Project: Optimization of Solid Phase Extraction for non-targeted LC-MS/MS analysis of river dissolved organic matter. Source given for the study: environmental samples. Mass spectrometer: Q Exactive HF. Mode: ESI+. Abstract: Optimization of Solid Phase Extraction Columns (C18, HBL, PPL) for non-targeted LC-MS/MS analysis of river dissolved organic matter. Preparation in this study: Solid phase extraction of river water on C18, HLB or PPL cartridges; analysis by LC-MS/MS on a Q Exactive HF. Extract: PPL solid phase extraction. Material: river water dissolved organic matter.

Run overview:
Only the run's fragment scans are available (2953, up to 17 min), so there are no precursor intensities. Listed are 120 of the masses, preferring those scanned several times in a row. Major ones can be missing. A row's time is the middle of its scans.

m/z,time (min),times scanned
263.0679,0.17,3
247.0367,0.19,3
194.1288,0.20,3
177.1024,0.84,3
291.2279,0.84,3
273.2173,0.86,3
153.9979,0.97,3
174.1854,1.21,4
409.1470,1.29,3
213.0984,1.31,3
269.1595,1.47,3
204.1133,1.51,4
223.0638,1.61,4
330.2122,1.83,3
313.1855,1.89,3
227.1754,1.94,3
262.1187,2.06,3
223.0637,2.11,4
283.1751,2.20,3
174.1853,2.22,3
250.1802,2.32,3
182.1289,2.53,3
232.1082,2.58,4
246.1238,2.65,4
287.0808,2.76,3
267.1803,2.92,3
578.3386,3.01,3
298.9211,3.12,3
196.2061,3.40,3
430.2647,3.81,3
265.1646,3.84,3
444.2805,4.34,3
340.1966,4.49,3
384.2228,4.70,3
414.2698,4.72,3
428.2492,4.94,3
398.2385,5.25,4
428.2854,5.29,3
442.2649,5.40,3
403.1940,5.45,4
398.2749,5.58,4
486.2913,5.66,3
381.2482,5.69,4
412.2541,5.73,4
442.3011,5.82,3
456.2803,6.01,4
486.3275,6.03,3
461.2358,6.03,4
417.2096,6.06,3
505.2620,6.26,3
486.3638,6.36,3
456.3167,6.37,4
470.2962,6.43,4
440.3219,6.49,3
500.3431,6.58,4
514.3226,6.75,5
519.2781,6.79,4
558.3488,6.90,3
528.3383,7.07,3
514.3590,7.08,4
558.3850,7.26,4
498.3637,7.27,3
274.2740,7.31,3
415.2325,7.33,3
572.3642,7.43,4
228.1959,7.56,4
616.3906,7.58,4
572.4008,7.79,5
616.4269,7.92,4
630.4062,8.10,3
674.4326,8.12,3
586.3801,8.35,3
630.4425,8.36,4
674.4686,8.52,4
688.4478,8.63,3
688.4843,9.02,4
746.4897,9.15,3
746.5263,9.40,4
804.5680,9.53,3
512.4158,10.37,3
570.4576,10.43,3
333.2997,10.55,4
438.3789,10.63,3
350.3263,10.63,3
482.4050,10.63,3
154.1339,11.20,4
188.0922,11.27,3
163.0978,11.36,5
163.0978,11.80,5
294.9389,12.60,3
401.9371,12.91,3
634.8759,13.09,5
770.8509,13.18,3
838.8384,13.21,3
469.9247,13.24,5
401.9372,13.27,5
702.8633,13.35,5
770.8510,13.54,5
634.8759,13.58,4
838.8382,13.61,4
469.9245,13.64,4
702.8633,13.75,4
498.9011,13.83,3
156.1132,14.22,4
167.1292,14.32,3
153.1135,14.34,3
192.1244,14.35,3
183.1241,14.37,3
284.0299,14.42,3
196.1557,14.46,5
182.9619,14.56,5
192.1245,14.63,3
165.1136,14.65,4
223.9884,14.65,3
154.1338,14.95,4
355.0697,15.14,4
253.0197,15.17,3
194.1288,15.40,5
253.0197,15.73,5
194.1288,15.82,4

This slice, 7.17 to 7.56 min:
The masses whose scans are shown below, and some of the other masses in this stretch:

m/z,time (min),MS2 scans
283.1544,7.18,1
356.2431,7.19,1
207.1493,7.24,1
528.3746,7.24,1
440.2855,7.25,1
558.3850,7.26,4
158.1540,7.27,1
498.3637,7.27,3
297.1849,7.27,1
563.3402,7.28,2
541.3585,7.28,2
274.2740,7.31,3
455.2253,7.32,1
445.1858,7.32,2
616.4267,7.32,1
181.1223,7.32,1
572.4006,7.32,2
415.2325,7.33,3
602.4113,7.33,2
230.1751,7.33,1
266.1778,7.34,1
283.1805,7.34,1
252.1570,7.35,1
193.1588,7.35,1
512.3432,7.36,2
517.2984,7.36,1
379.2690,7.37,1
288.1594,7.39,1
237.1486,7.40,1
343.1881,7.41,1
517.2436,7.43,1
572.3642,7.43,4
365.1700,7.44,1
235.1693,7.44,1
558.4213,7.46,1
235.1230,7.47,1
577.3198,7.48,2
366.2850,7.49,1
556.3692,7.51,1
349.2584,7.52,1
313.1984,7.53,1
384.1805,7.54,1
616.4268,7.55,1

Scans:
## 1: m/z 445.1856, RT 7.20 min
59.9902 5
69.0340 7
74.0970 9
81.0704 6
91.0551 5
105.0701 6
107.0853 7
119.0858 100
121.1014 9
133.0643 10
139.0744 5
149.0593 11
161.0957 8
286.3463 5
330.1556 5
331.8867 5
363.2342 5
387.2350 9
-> The ion is C24H29O8+. Confidence 0.93.
Annotated peaks:
  161.0957 = C11H13O+
  149.0593 = C9H9O2+
  133.0643 = C9H9O+
  121.1014 = C9H13+
  119.0858 = C9H11+
  107.0853 = C8H11+
  105.0701 = C8H9+
  91.0551 = C7H7+
  81.0704 = C6H9+
  69.0340 = C4H5O+

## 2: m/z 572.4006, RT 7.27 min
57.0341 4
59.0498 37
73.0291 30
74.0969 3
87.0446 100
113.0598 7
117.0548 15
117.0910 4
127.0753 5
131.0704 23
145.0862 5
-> C27H58NO11+; most likely C27H54O11 as [M+NH4]+. No structure assigned. Confidence 0.74.
Possible structures for C27H54O11 [M+NH4]+ (probability):
  CCCCCCCOCCOCCOCCOCCOCCOCCOCCOCCOCCC(=O)OC (0.05)
  CC(O)COC(C)COC(C)COC(C)C(=O)OC(C)COC(C)COC(C)COC(C)COC(C)CO (0.04)
  CCCCCCOCCOCCOCCOCCOCCOCCOCCOCCOCCC(=O)OCC (0.03)
  CC(O)COC(C)COC(C)COC(C)COC(C)COC(C)COC(C)COC(C)COCCC(=O)O (0.03)
  none of these (0.85)
Annotated peaks:
  145.0862 = C7H13O3+
  131.0704 = C6H11O3+
  127.0753 = C7H11O2+
  117.0910 = C6H13O2+
  117.0548 = C5H9O3+
  113.0598 = C6H9O2+
  87.0446 = C4H7O2+
  73.0291 = C3H5O2+
  59.0498 = C3H7O+

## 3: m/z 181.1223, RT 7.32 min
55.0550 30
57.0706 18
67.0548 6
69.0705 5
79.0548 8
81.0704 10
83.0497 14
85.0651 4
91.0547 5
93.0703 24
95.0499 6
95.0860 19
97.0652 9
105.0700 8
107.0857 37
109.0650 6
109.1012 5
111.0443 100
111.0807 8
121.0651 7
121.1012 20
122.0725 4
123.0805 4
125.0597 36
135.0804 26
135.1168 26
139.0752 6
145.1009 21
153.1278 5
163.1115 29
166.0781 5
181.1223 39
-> C11H17O2+; most likely C11H16O2 as [M+H]+. No structure assigned. Confidence 0.85.
Annotated peaks:
  181.1223 = precursor
  163.1115 = C11H15O+ (H2O lost)
  153.1278 = C10H17O+ (CO lost)
  145.1009 = C11H13+ (2 H2O lost)
  139.0752 = C8H11O2+ (C3H6 lost)
  135.1168 = C10H15+ (CH2O2 lost)
  135.0804 = C9H11O+ (C2H6O lost)
  125.0597 = C7H9O2+ (C4H8 lost)
  121.1012 = C9H13+ (C2H4O2 lost)
  121.0651 = C8H9O+ (C3H8O lost)
  111.0807 = C7H11O+ (C4H6O lost)
  111.0443 = C6H7O2+ (C5H10 lost)
  109.1012 = C8H13+ (C3H4O2 lost)
  109.0650 = C7H9O+ (C4H8O lost)
  107.0857 = C8H11+ (C3H6O2 lost)
  105.0700 = C8H9+ (C3H8O2 lost)
  97.0652 = C6H9O+ (C5H8O lost)
  95.0860 = C7H11+ (C4H6O2 lost)
  95.0499 = C6H7O+ (C5H10O lost)
  93.0703 = C7H9+ (C4H8O2 lost)
  91.0547 = C7H7+ (C4H10O2 lost)
  83.0497 = C5H7O+ (C6H10O lost)
  81.0704 = C6H9+
  79.0548 = C6H7+
  69.0705 = C5H9+
  67.0548 = C5H7+
  57.0706 = C4H9+
  55.0550 = C4H7+

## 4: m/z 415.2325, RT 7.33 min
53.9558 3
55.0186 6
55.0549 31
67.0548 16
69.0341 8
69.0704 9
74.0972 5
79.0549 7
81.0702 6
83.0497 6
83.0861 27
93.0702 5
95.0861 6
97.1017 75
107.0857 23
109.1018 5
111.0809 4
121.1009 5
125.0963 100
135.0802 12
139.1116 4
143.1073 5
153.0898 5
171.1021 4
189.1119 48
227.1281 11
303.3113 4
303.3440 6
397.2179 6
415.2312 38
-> The ion is C21H35O8+. Confidence 0.94.
Annotated peaks:
  415.2312 = precursor
  227.1281 = C12H19O4+
  189.1119 = C9H17O4+
  171.1021 = C9H15O3+
  143.1073 = C8H15O2+
  135.0802 = C9H11O+
  125.0963 = C8H13O+
  121.1009 = C9H13+
  111.0809 = C7H11O+
  109.1018 = C8H13+
  107.0857 = C8H11+
  97.1017 = C7H13+
  95.0861 = C7H11+
  93.0702 = C7H9+
  83.0861 = C6H11+
  83.0497 = C5H7O+
  81.0702 = C6H9+
  79.0549 = C6H7+
  69.0704 = C5H9+
  69.0341 = C4H5O+
  67.0548 = C5H7+
  55.0549 = C4H7+
  55.0186 = C3H3O+

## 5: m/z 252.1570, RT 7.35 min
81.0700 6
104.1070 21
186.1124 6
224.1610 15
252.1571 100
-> C12H23NNaO3+; most likely C12H23NO3 as [M+Na]+. No structure assigned. This ion alone may not settle the call. Confidence 0.89.
Annotated peaks:
  252.1571 = precursor
  186.1124 = C9H16NO3+ (C3H7Na lost)
  104.1070 = C5H14NO+
  81.0700 = C6H9+

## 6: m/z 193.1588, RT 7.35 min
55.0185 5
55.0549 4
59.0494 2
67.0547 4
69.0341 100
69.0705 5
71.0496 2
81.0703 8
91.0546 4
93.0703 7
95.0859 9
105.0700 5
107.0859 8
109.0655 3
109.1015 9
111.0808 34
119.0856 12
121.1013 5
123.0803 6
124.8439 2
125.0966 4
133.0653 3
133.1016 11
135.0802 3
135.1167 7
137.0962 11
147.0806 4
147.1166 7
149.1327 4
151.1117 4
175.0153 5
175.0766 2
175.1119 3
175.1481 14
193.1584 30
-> C13H21O+; most likely C13H20O as [M+H]+. No structure assigned. Confidence 0.80.
Possible structures for C13H20O [M+H]+ (probability):
  1-[(1R)-2,6,6-trimethylcyclohex-2-en-1-yl]but-2-en-1-one, CC=CC(=O)C1C(C)=CCCC1(C)C (0.31)
  6,10-dimethylundeca-3,5,10-trien-2-one, C=C(C)CCCC(C)=CC=CC(C)=O (0.10)
  none of these (0.59)
Annotated peaks:
  193.1584 = precursor
  175.1481 = C13H19+ (H2O lost)
  151.1117 = C10H15O+ (C3H6 lost)
  147.1166 = C11H15+ (C2H6O lost)
  137.0962 = C9H13O+ (C4H8 lost)
  135.1167 = C10H15+ (C3H6O lost)
  133.1016 = C10H13+ (C3H8O lost)
  125.0966 = C8H13O+ (C5H8 lost)
  123.0803 = C8H11O+ (C5H10 lost)
  121.1013 = C9H13+ (C4H8O lost)
  119.0856 = C9H11+ (C4H10O lost)
  111.0808 = C7H11O+ (C6H10 lost)
  109.1015 = C8H13+ (C5H8O lost)
  107.0859 = C8H11+ (C5H10O lost)
  105.0700 = C8H9+ (C5H12O lost)
  95.0859 = C7H11+ (C6H10O lost)
  93.0703 = C7H9+
  91.0546 = C7H7+
  81.0703 = C6H9+
  69.0705 = C5H9+
  69.0341 = C4H5O+
  55.0185 = C3H3O+

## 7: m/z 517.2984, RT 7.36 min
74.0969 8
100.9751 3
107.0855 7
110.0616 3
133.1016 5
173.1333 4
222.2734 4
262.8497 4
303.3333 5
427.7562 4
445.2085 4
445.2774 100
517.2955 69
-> Low-mass fragments fit 133.1016 C10H13+, 107.0855 C8H11+, 74.0969 C4H12N+.

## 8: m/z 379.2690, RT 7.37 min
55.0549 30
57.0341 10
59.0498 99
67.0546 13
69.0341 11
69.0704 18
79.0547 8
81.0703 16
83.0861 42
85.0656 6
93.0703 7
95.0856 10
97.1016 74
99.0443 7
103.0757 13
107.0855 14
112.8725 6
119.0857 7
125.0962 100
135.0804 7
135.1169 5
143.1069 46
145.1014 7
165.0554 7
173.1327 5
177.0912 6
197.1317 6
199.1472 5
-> Low-mass fragments fit 173.1327 C13H17+, 145.1014 C11H13+, 143.1069 C8H15O2+, 135.1169 C10H15+, 135.0804 C9H11O+, 125.0962 C8H13O+, 119.0857 C9H11+, 107.0855 C8H11+, 103.0757 C5H11O2+, 99.0443 C5H7O2+, 97.1016 C7H13+, 95.0856 C7H11+, 93.0703 C7H9+, 83.0861 C6H11+, 81.0703 C6H9+, 79.0547 C6H7+, 69.0704 C5H9+, 67.0546 C5H7+.

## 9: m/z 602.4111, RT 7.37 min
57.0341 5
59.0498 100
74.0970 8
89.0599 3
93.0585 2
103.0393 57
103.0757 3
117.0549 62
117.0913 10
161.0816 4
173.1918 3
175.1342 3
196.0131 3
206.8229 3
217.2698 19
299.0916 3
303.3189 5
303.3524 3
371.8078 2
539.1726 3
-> C28H60NO12+; most likely C28H56O12 as [M+NH4]+. No structure assigned. Confidence 0.74.
Possible structures for C28H56O12 [M+NH4]+ (probability):
  CCCCOCCOCCOCCOCCOCCOCCOCCOCCOCCOCC(=O)OC(C)(C)C (0.06)
  CCCCCCCOCCOCCOCCOCCOCCOCCOCCOCCOCCOCC(=O)OC (0.05)
  none of these (0.89)
Annotated peaks:
  117.0913 = C6H13O2+
  117.0549 = C5H9O3+
  103.0393 = C4H7O3+
  59.0498 = C3H7O+
  57.0341 = C3H5O+

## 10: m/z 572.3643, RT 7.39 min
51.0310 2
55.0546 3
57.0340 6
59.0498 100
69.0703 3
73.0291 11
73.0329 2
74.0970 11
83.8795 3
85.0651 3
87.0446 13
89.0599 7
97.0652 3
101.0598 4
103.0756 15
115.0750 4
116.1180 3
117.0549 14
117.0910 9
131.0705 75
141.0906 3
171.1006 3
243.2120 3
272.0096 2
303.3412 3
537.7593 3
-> C26H54NO12+; most likely C26H50O12 as [M+NH4]+. No structure assigned. Confidence 0.97.
Annotated peaks:
  131.0705 = C6H11O3+
  117.0910 = C6H13O2+
  117.0549 = C5H9O3+
  115.0750 = C6H11O2+
  103.0756 = C5H11O2+
  89.0599 = C4H9O2+
  87.0446 = C4H7O2+
  73.0291 = C3H5O2+
  59.0498 = C3H7O+
  57.0340 = C3H5O+

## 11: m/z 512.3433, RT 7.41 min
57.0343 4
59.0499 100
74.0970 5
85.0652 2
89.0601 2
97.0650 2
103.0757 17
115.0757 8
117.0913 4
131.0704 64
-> Ion formula probably C24H50NO10+. Confidence 0.64.
Annotated peaks:
  131.0704 = C6H11O3+
  115.0757 = C6H11O2+
  103.0757 = C5H11O2+
  59.0499 = C3H7O+

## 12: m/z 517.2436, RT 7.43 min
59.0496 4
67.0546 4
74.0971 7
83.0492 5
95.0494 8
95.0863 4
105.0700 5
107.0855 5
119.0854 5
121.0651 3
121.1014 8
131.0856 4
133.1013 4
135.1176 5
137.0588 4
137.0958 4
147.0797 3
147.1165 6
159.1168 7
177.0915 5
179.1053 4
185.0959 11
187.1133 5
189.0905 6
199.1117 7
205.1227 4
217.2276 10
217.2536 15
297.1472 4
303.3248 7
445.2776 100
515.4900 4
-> Low-mass fragments fit 159.1168 C12H15+, 121.1014 C9H13+, 119.0854 C9H11+, 107.0855 C8H11+, 95.0494 C6H7O+.

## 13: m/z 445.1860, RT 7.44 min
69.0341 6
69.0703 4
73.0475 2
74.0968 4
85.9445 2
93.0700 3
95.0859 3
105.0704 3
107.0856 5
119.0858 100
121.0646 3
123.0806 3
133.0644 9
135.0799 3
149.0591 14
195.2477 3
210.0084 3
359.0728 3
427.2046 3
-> C24H29O8+; most likely C24H28O8 as [M+H]+. No structure assigned. Confidence 0.73.
Annotated peaks:
  149.0591 = C9H9O2+
  133.0644 = C9H9O+
  119.0858 = C9H11+
  107.0856 = C8H11+
  69.0341 = C4H5O+

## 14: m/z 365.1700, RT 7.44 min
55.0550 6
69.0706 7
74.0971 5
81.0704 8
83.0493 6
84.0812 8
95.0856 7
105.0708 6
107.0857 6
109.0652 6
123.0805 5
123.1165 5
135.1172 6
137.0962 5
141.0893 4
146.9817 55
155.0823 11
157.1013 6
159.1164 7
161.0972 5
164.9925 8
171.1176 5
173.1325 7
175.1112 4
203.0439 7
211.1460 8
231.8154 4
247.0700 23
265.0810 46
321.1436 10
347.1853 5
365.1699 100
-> Low-mass fragments fit 173.1325 C13H17+, 157.1013 C12H13+, 137.0962 C9H13O+, 135.1172 C10H15+, 123.0805 C8H11O+, 109.0652 C7H9O+, 107.0857 C8H11+, 95.0856 C7H11+, 84.0812 C5H10N+, 83.0493 C5H7O+, 81.0704 C6H9+.

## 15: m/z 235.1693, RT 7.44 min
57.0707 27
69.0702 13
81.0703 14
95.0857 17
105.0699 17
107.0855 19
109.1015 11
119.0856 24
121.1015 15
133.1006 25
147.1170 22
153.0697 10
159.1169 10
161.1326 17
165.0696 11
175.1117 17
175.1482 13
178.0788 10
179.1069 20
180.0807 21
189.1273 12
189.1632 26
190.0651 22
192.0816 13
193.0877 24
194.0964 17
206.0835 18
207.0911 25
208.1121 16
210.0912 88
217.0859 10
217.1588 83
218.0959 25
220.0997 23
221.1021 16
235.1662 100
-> The ion is C15H23O2+. Confidence 1.00.
Annotated peaks:
  217.1588 = C15H21O+ (H2O lost)
  189.1632 = C14H21+ (CH2O2 lost)
  189.1273 = C13H17O+ (C2H6O lost)
  179.1069 = C11H15O2+ (C4H8 lost)
  175.1482 = C13H19+ (C2H4O2 lost)
  175.1117 = C12H15O+ (C3H8O lost)
  161.1326 = C12H17+ (C3H6O2 lost)
  159.1169 = C12H15+ (C3H8O2 lost)
  147.1170 = C11H15+ (C4H8O2 lost)
  133.1006 = C10H13+
  121.1015 = C9H13+
  119.0856 = C9H11+
  109.1015 = C8H13+
  107.0855 = C8H11+
  105.0699 = C8H9+
  95.0857 = C7H11+
  81.0703 = C6H9+
  69.0702 = C5H9+
  57.0707 = C4H9+

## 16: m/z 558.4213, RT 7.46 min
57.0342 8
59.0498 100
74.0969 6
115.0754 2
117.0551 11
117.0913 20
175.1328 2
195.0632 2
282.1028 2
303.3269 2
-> Best structure, with high confidence: PPG (9), CC(O)COC(C)COC(C)COC(C)COC(C)COC(C)COC(C)COC(C)COC(C)CO (C27H56O10, [M+NH4]+). Confidence 0.96.
Possible structures for C27H56O10 [M+NH4]+ (probability):
  PPG (9), CC(O)COC(C)COC(C)COC(C)COC(C)COC(C)COC(C)COC(C)COC(C)CO (0.96)
  none of these (0.04)
Annotated peaks:
  117.0913 = C6H13O2+
  117.0551 = C5H9O3+
  59.0498 = C3H7O+
  57.0342 = C3H5O+

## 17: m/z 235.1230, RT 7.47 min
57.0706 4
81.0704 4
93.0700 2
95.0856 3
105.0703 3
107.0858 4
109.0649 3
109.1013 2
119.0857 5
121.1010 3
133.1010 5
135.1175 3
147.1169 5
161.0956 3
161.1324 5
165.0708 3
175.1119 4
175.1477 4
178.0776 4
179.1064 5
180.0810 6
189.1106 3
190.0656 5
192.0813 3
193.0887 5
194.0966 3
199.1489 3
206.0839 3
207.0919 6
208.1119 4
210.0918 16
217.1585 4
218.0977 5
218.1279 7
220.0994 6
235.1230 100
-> Losses from the precursor: NH3 to 218.0977, HCN to 208.1119, C2H4 to 207.0919, C2H7N to 190.0656. Low-mass fragments fit 161.1324 C12H17+, 147.1169 C11H15+, 133.1010 C10H13+, 121.1010 C9H13+, 119.0857 C9H11+, 109.1013 C8H13+, 95.0856 C7H11+, 93.0700 C7H9+, 81.0704 C6H9+.

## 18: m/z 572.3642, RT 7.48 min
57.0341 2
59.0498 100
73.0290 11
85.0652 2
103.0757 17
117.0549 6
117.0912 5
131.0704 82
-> C26H54NO12+; most likely C26H50O12 as [M+NH4]+. No structure assigned. Confidence 0.98.
Annotated peaks:
  131.0704 = C6H11O3+
  117.0912 = C6H13O2+
  117.0549 = C5H9O3+
  103.0757 = C5H11O2+
  73.0290 = C3H5O2+
  59.0498 = C3H7O+

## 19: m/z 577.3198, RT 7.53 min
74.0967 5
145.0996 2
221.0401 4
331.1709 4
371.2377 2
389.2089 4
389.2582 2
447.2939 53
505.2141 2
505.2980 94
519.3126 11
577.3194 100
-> Elutes with scan 10, and the two masses fit one molecule, C26H50O12, as [M+NH4]+ there and [M+Na]+ here. So this ion is probably C26H50NaO12+.
Possible structures for C26H50O12 [M+Na]+ (probability):
  CCCCCCC(=O)OCCOCCOCCOCCOCCOCCOCCOCCOCCC(=O)O (0.10)
  CCCCCCCC(=O)OCCOCCOCCOCCOCCOCCOCCOCCOCC(=O)O (0.03)
  none of these (0.87)
Annotated peaks:
  577.3194 = precursor
  505.2980 = C23H46NaO10+ (C3H4O2 lost)
  447.2939 = C21H44NaO8+

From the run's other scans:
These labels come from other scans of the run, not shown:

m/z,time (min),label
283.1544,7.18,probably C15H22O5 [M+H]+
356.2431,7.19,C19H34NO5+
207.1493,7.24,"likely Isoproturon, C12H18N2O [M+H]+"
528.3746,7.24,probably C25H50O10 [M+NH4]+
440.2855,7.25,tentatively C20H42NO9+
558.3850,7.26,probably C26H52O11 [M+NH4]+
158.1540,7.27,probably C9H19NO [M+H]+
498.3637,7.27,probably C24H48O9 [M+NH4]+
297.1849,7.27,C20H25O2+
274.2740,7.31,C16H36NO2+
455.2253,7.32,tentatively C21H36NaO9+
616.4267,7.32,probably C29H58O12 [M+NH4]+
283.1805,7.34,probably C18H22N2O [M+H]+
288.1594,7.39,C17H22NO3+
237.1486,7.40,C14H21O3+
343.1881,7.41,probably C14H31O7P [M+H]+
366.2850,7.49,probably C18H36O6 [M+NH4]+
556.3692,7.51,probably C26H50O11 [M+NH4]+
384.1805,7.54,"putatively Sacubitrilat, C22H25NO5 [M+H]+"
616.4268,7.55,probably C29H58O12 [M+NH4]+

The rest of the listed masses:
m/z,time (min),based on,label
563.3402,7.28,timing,probably [M+Na]+ of the molecule that gives 558.3850 (C26H52O11)
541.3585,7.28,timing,probably [M+H]+ of the molecule that gives 558.3850 (C26H52O11)
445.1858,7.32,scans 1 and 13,probably C24H28O8 [M+H]+
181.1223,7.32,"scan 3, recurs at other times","probably C11H16O2 [M+H]+ (perhaps background, or a peak's tail)"
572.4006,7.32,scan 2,probably C27H54O11 [M+NH4]+
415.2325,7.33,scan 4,C21H35O8+
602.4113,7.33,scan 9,probably C28H56O12 [M+NH4]+
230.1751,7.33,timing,probably [M+H]+ of the molecule that gives 252.1570 (C12H23NO3)
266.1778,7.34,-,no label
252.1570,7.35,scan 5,probably C12H23NO3 [M+Na]+
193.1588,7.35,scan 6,probably C13H20O [M+H]+
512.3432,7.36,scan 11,tentatively C24H50NO10+
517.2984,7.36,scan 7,no label
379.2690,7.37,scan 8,no label
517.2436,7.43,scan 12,no label
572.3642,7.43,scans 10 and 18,probably C26H50O12 [M+NH4]+
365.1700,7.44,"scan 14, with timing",probably [M+Na]+ of the molecule that gives 343.1881 (C14H31O7P)
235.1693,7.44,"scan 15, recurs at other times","C15H23O2+ (perhaps background, or a peak's tail)"
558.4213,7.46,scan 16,"PPG (9), C27H56O10 [M+NH4]+, usually a lab contaminant"
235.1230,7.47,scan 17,no label
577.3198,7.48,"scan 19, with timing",probably [M+Na]+ of the molecule that gives 572.3642 (C26H50O12)
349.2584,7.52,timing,probably [M+H]+ of the molecule that gives 366.2850 (C18H36O6)
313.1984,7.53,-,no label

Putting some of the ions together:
- At 7.26 min, 3 masses probably come from one molecule, C26H52O11: 558.3850 [M+NH4]+, 541.3585 [M+H]+ and 563.3402 [M+Na]+.
- At 7.35 min, 2 masses probably come from one molecule, C12H23NO3: 252.1570 [M+Na]+ and 230.1751 [M+H]+.
- At 7.41 min, 2 masses probably come from one molecule, C14H31O7P: 343.1881 [M+H]+ and 365.1700 [M+Na]+.
- At 7.43 min, 2 masses probably come from one molecule, C26H50O12: 572.3642 [M+NH4]+ and 577.3198 [M+Na]+.
- At 7.49 min, 2 masses probably come from one molecule, C18H36O6: 366.2850 [M+NH4]+ and 349.2584 [M+H]+.